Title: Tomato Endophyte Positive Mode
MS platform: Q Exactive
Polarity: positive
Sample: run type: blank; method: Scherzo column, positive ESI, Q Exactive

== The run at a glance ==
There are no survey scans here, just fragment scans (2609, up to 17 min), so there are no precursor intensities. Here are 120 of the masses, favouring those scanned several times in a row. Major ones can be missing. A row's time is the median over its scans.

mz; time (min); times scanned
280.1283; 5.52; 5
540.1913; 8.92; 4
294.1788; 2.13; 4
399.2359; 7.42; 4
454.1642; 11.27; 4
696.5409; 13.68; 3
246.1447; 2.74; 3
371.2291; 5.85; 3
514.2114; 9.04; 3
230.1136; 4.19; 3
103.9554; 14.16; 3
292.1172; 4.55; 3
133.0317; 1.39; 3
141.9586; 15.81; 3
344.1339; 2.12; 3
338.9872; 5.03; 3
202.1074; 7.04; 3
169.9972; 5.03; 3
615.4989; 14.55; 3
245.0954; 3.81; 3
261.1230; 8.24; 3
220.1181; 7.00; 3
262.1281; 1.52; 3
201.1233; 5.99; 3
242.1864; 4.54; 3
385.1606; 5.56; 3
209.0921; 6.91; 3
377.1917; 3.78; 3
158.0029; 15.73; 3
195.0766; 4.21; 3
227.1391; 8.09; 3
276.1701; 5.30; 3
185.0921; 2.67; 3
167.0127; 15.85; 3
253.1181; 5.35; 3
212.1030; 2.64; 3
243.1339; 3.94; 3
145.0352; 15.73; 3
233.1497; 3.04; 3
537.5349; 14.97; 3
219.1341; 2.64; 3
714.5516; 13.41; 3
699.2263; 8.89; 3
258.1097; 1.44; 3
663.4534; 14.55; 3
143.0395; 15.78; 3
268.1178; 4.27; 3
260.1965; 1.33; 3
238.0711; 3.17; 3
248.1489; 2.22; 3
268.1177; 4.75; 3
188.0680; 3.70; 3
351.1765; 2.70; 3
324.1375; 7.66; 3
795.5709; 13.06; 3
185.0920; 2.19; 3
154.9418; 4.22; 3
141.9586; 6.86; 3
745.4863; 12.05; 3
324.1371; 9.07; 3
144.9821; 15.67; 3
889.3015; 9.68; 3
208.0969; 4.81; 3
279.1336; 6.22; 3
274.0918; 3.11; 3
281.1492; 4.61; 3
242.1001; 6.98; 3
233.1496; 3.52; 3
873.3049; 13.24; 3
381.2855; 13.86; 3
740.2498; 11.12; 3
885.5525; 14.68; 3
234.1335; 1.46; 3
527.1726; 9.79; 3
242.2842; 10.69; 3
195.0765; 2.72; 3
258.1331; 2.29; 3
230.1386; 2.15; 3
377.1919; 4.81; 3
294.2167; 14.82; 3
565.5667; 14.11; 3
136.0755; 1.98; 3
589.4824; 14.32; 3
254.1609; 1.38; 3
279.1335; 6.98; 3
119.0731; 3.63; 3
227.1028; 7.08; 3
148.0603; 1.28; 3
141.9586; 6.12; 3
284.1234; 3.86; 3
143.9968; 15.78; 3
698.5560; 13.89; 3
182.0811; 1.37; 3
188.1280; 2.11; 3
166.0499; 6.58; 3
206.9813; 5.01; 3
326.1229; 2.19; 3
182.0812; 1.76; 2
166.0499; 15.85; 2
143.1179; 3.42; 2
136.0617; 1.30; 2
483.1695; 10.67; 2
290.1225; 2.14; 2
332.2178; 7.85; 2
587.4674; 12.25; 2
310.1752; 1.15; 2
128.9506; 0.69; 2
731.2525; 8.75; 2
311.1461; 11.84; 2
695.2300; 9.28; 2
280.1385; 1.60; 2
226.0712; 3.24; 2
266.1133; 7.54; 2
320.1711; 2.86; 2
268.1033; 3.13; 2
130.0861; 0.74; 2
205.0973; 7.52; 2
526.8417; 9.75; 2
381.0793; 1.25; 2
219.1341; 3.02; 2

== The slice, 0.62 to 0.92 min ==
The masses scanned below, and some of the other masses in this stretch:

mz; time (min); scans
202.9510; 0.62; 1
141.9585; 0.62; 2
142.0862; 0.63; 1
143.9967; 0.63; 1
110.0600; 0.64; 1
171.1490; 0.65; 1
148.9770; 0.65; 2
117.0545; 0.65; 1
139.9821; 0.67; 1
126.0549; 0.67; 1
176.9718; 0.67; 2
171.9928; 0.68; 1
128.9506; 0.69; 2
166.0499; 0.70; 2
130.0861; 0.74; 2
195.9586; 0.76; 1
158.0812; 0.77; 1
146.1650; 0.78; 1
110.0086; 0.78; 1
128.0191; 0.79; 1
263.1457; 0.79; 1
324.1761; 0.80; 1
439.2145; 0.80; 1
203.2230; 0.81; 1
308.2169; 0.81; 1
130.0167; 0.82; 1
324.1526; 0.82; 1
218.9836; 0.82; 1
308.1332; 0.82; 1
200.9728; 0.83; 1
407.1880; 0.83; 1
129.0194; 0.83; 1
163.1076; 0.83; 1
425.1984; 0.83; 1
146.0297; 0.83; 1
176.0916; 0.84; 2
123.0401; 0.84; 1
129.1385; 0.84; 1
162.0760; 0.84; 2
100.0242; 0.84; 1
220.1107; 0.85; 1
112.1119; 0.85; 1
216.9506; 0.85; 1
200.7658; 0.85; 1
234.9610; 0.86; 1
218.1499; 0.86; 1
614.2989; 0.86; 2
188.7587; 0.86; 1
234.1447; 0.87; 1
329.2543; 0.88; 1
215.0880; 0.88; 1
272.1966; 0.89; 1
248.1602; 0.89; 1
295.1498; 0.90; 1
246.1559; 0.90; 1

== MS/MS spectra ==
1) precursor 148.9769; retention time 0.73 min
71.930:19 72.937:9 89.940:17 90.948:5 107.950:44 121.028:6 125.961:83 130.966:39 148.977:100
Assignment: Likely iron adduct ion: FeC2H7NO3+.

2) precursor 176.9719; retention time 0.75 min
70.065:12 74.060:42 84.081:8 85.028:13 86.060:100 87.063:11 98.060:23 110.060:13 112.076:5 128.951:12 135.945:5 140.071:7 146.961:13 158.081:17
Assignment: Likely iron adduct ion: FeC4H6N2ONa+. A better scan would help confirm this.

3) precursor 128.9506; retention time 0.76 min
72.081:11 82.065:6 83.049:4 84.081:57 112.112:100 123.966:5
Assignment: Formula: undetermined. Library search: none.

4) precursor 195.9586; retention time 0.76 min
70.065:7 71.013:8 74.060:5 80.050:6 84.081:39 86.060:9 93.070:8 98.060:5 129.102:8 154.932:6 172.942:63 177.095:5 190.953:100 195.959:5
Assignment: Formula: undetermined. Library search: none.

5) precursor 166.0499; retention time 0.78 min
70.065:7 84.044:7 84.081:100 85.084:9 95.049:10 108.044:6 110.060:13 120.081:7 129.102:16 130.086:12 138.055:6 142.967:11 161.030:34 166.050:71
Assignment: Ion formula probably C8H8NO3+. Much of the strong signal is not assigned to this ion.

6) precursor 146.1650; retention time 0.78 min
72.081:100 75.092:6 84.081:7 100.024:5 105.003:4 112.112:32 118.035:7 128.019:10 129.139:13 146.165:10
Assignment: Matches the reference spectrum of spermidine. Formula C7H19N3, ion [M+H]+, structure NCCCCNCCCN. Class: Organonitrogen compounds.
Peaks: 72.081: C4H10N+ loss of C3H10N2 | 75.092: C3H11N2+ loss of C4H9N | 129.139: C7H17N2+ loss of NH3 | 146.165: C7H20N3+ precursor

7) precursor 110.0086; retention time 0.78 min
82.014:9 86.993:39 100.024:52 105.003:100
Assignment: Likely magnesium adduct ion: MgC3H4NO2+.

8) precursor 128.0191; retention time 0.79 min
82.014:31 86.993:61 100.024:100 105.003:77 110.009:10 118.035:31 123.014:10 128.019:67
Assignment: Likely magnesium adduct ion: MgC3H6NO3+.

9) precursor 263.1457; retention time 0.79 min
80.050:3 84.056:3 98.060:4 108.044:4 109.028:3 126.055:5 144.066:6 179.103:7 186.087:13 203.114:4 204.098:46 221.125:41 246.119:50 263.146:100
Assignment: Tentatively Streptidine, NC(N)=NC1C(O)C(O)C(O)C(N=C(N)N)C1O (C8H18N6O4, [M+H]+). Likely class: Organooxygen compounds.
Peaks: 80.050: C5H6N+ | 84.056: C3H6N3+ | 98.060: C5H8NO+ | 179.103: C6H15N2O4+ loss of C2H4N4 | 186.087: C7H12N3O3+ loss of CH7N3O | 203.114: C7H15N4O3+ loss of CH4N2O | 204.098: C7H14N3O4+ loss of CH5N3 | 221.125: C7H17N4O4+ loss of CH2N2 | 246.119: C8H16N5O4+ loss of NH3 | 263.146: C8H19N6O4+ precursor
Candidates for C8H18N6O4 [M+H]+, with the chance of each: Streptidine, NC(N)=NC1C(O)C(O)C(O)C(N=C(N)N)C1O 0.54 | NN=CNC1C(O)C(O)C(O)C(N=C(N)N)C1O 0.05 | other 0.41

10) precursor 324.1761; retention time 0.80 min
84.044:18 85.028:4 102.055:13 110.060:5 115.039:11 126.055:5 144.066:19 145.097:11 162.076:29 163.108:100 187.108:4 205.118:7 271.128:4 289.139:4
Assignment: Composition C12H26N3O7+; not identified further. Likely class: Organooxygen compounds.
Peaks: 84.044: C4H6NO+ | 85.028: C4H5O2+ | 102.055: C4H8NO2+ | 110.060: C6H8NO+ | 115.039: C5H7O3+ | 126.055: C6H8NO2+ | 144.066: C6H10NO3+ | 145.097: C6H13N2O2+ | 162.076: C6H12NO4+ | 163.108: C6H15N2O3+ | 187.108: C8H15N2O3+ | 205.118: C8H17N2O4+ | 271.128: C12H19N2O5+ loss of 2 H2O + NH3 | 289.139: C12H21N2O6+ loss of H2O + NH3

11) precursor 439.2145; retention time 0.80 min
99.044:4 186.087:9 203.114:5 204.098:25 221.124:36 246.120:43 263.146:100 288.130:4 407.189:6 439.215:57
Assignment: Ion C15H31N6O9+, likely [M+H]+ of C15H30N6O9; structure open. Likely class: Organooxygen compounds.
Peaks: 99.044: C5H7O2+ | 186.087: C7H12N3O3+ | 203.114: C7H15N4O3+ | 204.098: C7H14N3O4+ | 221.124: C7H17N4O4+ | 246.120: C8H16N5O4+ | 263.146: C8H19N6O4+ | 407.189: C14H27N6O8+ loss of CH4O | 439.215: C15H31N6O9+ precursor

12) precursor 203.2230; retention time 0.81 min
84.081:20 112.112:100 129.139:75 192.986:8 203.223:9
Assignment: Best structure, with high confidence: Spermine, NCCCNCCCCNCCCN (C10H26N4, [M+H]+). Much of the strong signal is not assigned to this ion.

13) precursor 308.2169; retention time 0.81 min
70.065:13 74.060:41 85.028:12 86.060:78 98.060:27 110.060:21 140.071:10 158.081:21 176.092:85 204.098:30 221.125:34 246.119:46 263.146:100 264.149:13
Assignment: Fragments with one fitting formula: 98.060 C5H8NO+, 86.060 C4H8NO+, 85.028 C4H5O2+, 74.060 C3H8NO+, 70.065 C4H8N+. Formula: undetermined. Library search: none.

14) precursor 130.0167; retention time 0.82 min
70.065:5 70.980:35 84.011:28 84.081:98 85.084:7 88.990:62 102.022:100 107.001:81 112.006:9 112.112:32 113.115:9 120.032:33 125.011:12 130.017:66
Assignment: Precursor loses CO to 102.022, CH2O2 to 84.011. Formula: undetermined. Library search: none.

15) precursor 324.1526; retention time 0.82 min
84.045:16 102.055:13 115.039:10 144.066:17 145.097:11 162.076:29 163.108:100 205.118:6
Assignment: Fragments with one fitting formula: 163.108 C6H15N2O3+, 162.076 C6H12NO4+, 145.097 C6H13N2O2+, 144.066 C6H10NO3+, 115.039 C5H7O3+, 102.055 C4H8NO2+, 84.045 C4H6NO+. Formula: undetermined. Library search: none.

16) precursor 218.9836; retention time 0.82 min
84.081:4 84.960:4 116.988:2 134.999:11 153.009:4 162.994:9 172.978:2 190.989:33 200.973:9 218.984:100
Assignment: Likely calcium adduct ion: CaC8H5NO4+. A better scan would help confirm this.

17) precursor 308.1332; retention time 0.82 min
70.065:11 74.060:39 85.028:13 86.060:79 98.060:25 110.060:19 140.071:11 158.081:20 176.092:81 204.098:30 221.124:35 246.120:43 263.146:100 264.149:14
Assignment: Ion formula probably C12H22NO8+. This spectrum alone may not be enough to confirm it.
Peaks: 70.065: C4H8N+ | 74.060: C3H8NO+ | 85.028: C4H5O2+ | 86.060: C4H8NO+ | 98.060: C5H8NO+ | 110.060: C6H8NO+ | 140.071: C7H10NO2+ | 158.081: C7H12NO3+ | 176.092: C7H14NO4+

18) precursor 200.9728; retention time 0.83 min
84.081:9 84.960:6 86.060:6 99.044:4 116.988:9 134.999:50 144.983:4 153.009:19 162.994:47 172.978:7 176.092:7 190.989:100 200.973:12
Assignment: Likely calcium adduct ion: CaC8H3NO3+.

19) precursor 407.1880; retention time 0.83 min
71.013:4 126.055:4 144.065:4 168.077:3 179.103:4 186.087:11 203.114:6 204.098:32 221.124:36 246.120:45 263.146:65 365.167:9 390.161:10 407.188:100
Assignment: Ion formula probably C14H27N6O8+.
Peaks: 71.013: C3H3O2+ | 126.055: C6H8NO2+ | 144.065: C6H10NO3+ | 168.077: C7H10N3O2+ | 179.103: C6H15N2O4+ | 186.087: C7H12N3O3+ | 203.114: C7H15N4O3+ | 204.098: C7H14N3O4+ | 221.124: C7H17N4O4+ | 246.120: C8H16N5O4+ | 263.146: C8H19N6O4+ | 365.167: C13H25N4O8+ loss of CH2N2 | 390.161: C14H24N5O8+ loss of NH3 | 407.188: C14H27N6O8+ precursor

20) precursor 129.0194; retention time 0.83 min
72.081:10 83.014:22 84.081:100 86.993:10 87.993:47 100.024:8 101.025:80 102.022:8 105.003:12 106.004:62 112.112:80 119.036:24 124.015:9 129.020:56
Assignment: Precursor loses CO to 101.025, CH2O2 to 83.014. Formula: undetermined. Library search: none.

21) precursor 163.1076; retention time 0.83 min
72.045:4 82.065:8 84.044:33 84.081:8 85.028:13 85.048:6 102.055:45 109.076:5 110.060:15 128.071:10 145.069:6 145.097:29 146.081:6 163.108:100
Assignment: Composition C6H15N2O3+; not identified further.
Peaks: 72.045: C3H6NO+ loss of C3H9NO2 | 82.065: C5H8N+ | 84.044: C4H6NO+ | 84.081: C5H10N+ loss of CH5NO3 | 85.028: C4H5O2+ | 102.055: C4H8NO2+ loss of C2H7NO | 109.076: C6H9N2+ loss of 3 H2O | 110.060: C6H8NO+ loss of 2 H2O + NH3 | 128.071: C6H10NO2+ loss of H2O + NH3 | 145.097: C6H13N2O2+ loss of H2O | 146.081: C6H12NO3+ loss of NH3 | 163.108: C6H15N2O3+ precursor

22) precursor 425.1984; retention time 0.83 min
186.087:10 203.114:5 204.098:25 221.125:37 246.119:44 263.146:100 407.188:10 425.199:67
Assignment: Ion C14H29N6O9+, likely [M+H]+ of C14H28N6O9; structure open. Likely class: Organooxygen compounds.
Peaks: 186.087: C7H12N3O3+ | 203.114: C7H15N4O3+ | 204.098: C7H14N3O4+ | 221.125: C7H17N4O4+ | 246.119: C8H16N5O4+ | 263.146: C8H19N6O4+ | 407.188: C14H27N6O8+ loss of H2O | 425.199: C14H29N6O9+ precursor

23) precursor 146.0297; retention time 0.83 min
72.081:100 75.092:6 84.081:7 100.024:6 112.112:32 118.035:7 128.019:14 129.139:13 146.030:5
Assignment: Likely magnesium adduct ion: MgC3H8NO4+. A better scan would help confirm this.

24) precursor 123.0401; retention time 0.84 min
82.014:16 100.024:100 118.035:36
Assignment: Likely magnesium adduct ion: MgC4H7N2O+.

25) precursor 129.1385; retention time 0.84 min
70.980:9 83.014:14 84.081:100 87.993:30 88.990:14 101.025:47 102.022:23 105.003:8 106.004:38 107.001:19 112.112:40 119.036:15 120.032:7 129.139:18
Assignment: Comes out with scan 6, and together they fit one molecule, C7H19N3, as [M+H]+ there and [M+H-NH3]+ here. The ion is then C7H17N2+.

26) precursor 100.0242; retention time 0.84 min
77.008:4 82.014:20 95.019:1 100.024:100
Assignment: Likely magnesium adduct ion: MgC2H6NO2+.

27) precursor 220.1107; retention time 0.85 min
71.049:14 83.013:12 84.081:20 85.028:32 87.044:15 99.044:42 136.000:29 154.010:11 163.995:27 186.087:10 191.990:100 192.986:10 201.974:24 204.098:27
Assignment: Fragments with one fitting formula: 99.044 C5H7O2+, 87.044 C4H7O2+, 85.028 C4H5O2+, 84.081 C5H10N+, 71.049 C4H7O+. Formula: undetermined. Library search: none.

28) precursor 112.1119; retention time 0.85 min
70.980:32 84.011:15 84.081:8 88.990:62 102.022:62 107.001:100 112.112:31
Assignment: Composition C7H14N+; not identified further. A better scan would help confirm this. Much of the strong signal is not assigned to this ion.

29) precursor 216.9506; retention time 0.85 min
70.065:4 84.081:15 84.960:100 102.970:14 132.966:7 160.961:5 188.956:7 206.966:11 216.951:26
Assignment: Reads as inorganic or metal-containing ion.

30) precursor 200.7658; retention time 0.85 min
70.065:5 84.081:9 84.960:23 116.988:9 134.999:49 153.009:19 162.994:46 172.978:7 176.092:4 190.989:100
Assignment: Formula: undetermined. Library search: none.

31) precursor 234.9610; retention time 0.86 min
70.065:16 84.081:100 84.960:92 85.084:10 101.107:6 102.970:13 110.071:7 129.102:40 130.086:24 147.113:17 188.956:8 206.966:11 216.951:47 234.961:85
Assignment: Reads as inorganic or metal-containing ion. A better scan would help confirm this.

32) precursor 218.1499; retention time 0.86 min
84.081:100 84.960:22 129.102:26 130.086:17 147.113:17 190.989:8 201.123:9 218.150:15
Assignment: Composition C9H20N3O3+; not identified further. Likely class: Carboxylic acids and derivatives.
Peaks: 84.081: C5H10N+ | 129.102: C6H13N2O+ loss of C3H7NO2 | 130.086: C6H12NO2+ loss of C3H8N2O | 147.113: C6H15N2O2+ loss of C3H5NO | 201.123: C9H17N2O3+ loss of NH3 | 218.150: C9H20N3O3+ precursor

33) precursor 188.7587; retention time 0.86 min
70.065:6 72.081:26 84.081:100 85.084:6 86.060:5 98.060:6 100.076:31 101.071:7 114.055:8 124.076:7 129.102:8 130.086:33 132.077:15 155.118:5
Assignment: Formula: undetermined. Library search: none.

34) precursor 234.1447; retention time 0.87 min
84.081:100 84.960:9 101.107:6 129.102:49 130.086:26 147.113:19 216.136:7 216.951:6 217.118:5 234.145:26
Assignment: [M+H]+ of C9H19N3O4; probably Seryl-lysine, NCCCCC(NC(=O)C(N)CO)C(=O)O or a near isomer. Likely class: Carboxylic acids and derivatives.
Peaks: 84.081: C5H10N+ | 101.107: C5H13N2+ | 129.102: C6H13N2O+ | 130.086: C6H12NO2+ | 147.113: C6H15N2O2+ loss of C3H5NO2 | 217.118: C9H17N2O4+ loss of NH3 | 234.145: C9H20N3O4+ precursor

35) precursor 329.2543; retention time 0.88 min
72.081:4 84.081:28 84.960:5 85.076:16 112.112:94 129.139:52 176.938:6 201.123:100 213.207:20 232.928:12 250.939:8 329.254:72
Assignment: Ion formula probably C16H33N4O3+.
Peaks: 72.081: C4H10N+ | 84.081: C5H10N+ | 85.076: C4H9N2+ | 112.112: C7H14N+ | 129.139: C7H17N2+ | 201.123: C9H17N2O3+ | 213.207: C11H25N4+ | 329.254: C16H33N4O3+ precursor

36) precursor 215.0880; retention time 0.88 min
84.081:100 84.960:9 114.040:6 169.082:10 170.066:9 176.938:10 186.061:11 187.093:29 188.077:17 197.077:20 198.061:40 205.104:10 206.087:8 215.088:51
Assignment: Precursor loses NH3 to 198.061, H2O to 197.077, HCN to 188.077, CO to 187.093. Formula: undetermined. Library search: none.

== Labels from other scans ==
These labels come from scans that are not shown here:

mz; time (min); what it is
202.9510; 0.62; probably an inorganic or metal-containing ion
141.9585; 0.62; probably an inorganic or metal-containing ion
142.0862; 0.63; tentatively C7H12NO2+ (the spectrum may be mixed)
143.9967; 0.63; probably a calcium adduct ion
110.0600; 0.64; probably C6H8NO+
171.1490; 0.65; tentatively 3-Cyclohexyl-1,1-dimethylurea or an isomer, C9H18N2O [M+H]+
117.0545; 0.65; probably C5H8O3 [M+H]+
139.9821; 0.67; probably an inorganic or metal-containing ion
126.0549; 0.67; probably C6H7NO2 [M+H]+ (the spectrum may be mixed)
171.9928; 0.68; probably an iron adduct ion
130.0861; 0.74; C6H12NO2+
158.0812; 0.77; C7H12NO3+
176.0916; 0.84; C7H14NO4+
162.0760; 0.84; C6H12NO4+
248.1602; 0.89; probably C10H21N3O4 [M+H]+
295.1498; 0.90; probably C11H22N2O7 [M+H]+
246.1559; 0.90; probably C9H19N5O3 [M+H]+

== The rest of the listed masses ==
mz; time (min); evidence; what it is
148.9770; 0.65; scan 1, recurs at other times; probably an iron adduct ion (perhaps background, or a peak's tail)
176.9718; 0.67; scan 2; probably an iron adduct ion
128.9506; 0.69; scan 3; unknown
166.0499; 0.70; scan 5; tentatively C8H8NO3+ (the spectrum may be mixed)
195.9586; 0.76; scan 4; unknown
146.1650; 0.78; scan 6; putatively spermidine, C7H19N3 [M+H]+
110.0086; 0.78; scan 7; probably a magnesium adduct ion
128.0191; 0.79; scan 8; probably a magnesium adduct ion
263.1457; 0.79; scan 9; tentatively Streptidine, C8H18N6O4 [M+H]+
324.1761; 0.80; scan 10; C12H26N3O7+
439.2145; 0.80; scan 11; probably C15H30N6O9 [M+H]+
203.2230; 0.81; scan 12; likely Spermine, C10H26N4 [M+H]+ (the spectrum may be mixed)
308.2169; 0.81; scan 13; unknown
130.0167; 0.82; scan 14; unknown
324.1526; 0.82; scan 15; unknown
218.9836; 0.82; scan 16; probably a calcium adduct ion
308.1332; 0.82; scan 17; tentatively C12H22NO8+
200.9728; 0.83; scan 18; probably a calcium adduct ion
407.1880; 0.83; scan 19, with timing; probably [M+H-H2O]+ of the molecule that gives 425.1984 (C14H28N6O9)
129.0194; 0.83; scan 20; unknown
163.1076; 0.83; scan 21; C6H15N2O3+
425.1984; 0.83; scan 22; probably C14H28N6O9 [M+H]+
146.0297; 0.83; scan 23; probably a magnesium adduct ion
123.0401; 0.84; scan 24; probably a magnesium adduct ion
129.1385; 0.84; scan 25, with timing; probably [M+H-NH3]+ of the molecule that gives 146.1650 (putatively spermidine)
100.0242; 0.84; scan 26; probably a magnesium adduct ion
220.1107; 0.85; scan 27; unknown
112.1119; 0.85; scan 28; probably C7H14N+ (the spectrum may be mixed)
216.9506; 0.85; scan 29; probably an inorganic or metal-containing ion
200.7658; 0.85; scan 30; unknown
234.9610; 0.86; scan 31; probably an inorganic or metal-containing ion
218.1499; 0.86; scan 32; C9H20N3O3+
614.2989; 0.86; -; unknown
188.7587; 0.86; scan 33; unknown
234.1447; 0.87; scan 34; likely Seryl-lysine or an isomer, C9H19N3O4 [M+H]+
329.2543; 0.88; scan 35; tentatively C16H33N4O3+
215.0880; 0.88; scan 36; unknown
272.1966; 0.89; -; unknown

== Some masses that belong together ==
- At 0.78 min, 2 masses probably come from one molecule, putatively spermidine (C7H19N3): 146.1650 [M+H]+ and 129.1385 [M+H-NH3]+.
- At 0.83 min, 2 masses probably come from one molecule, C14H28N6O9: 425.1984 [M+H]+ and 407.1880 [M+H-H2O]+.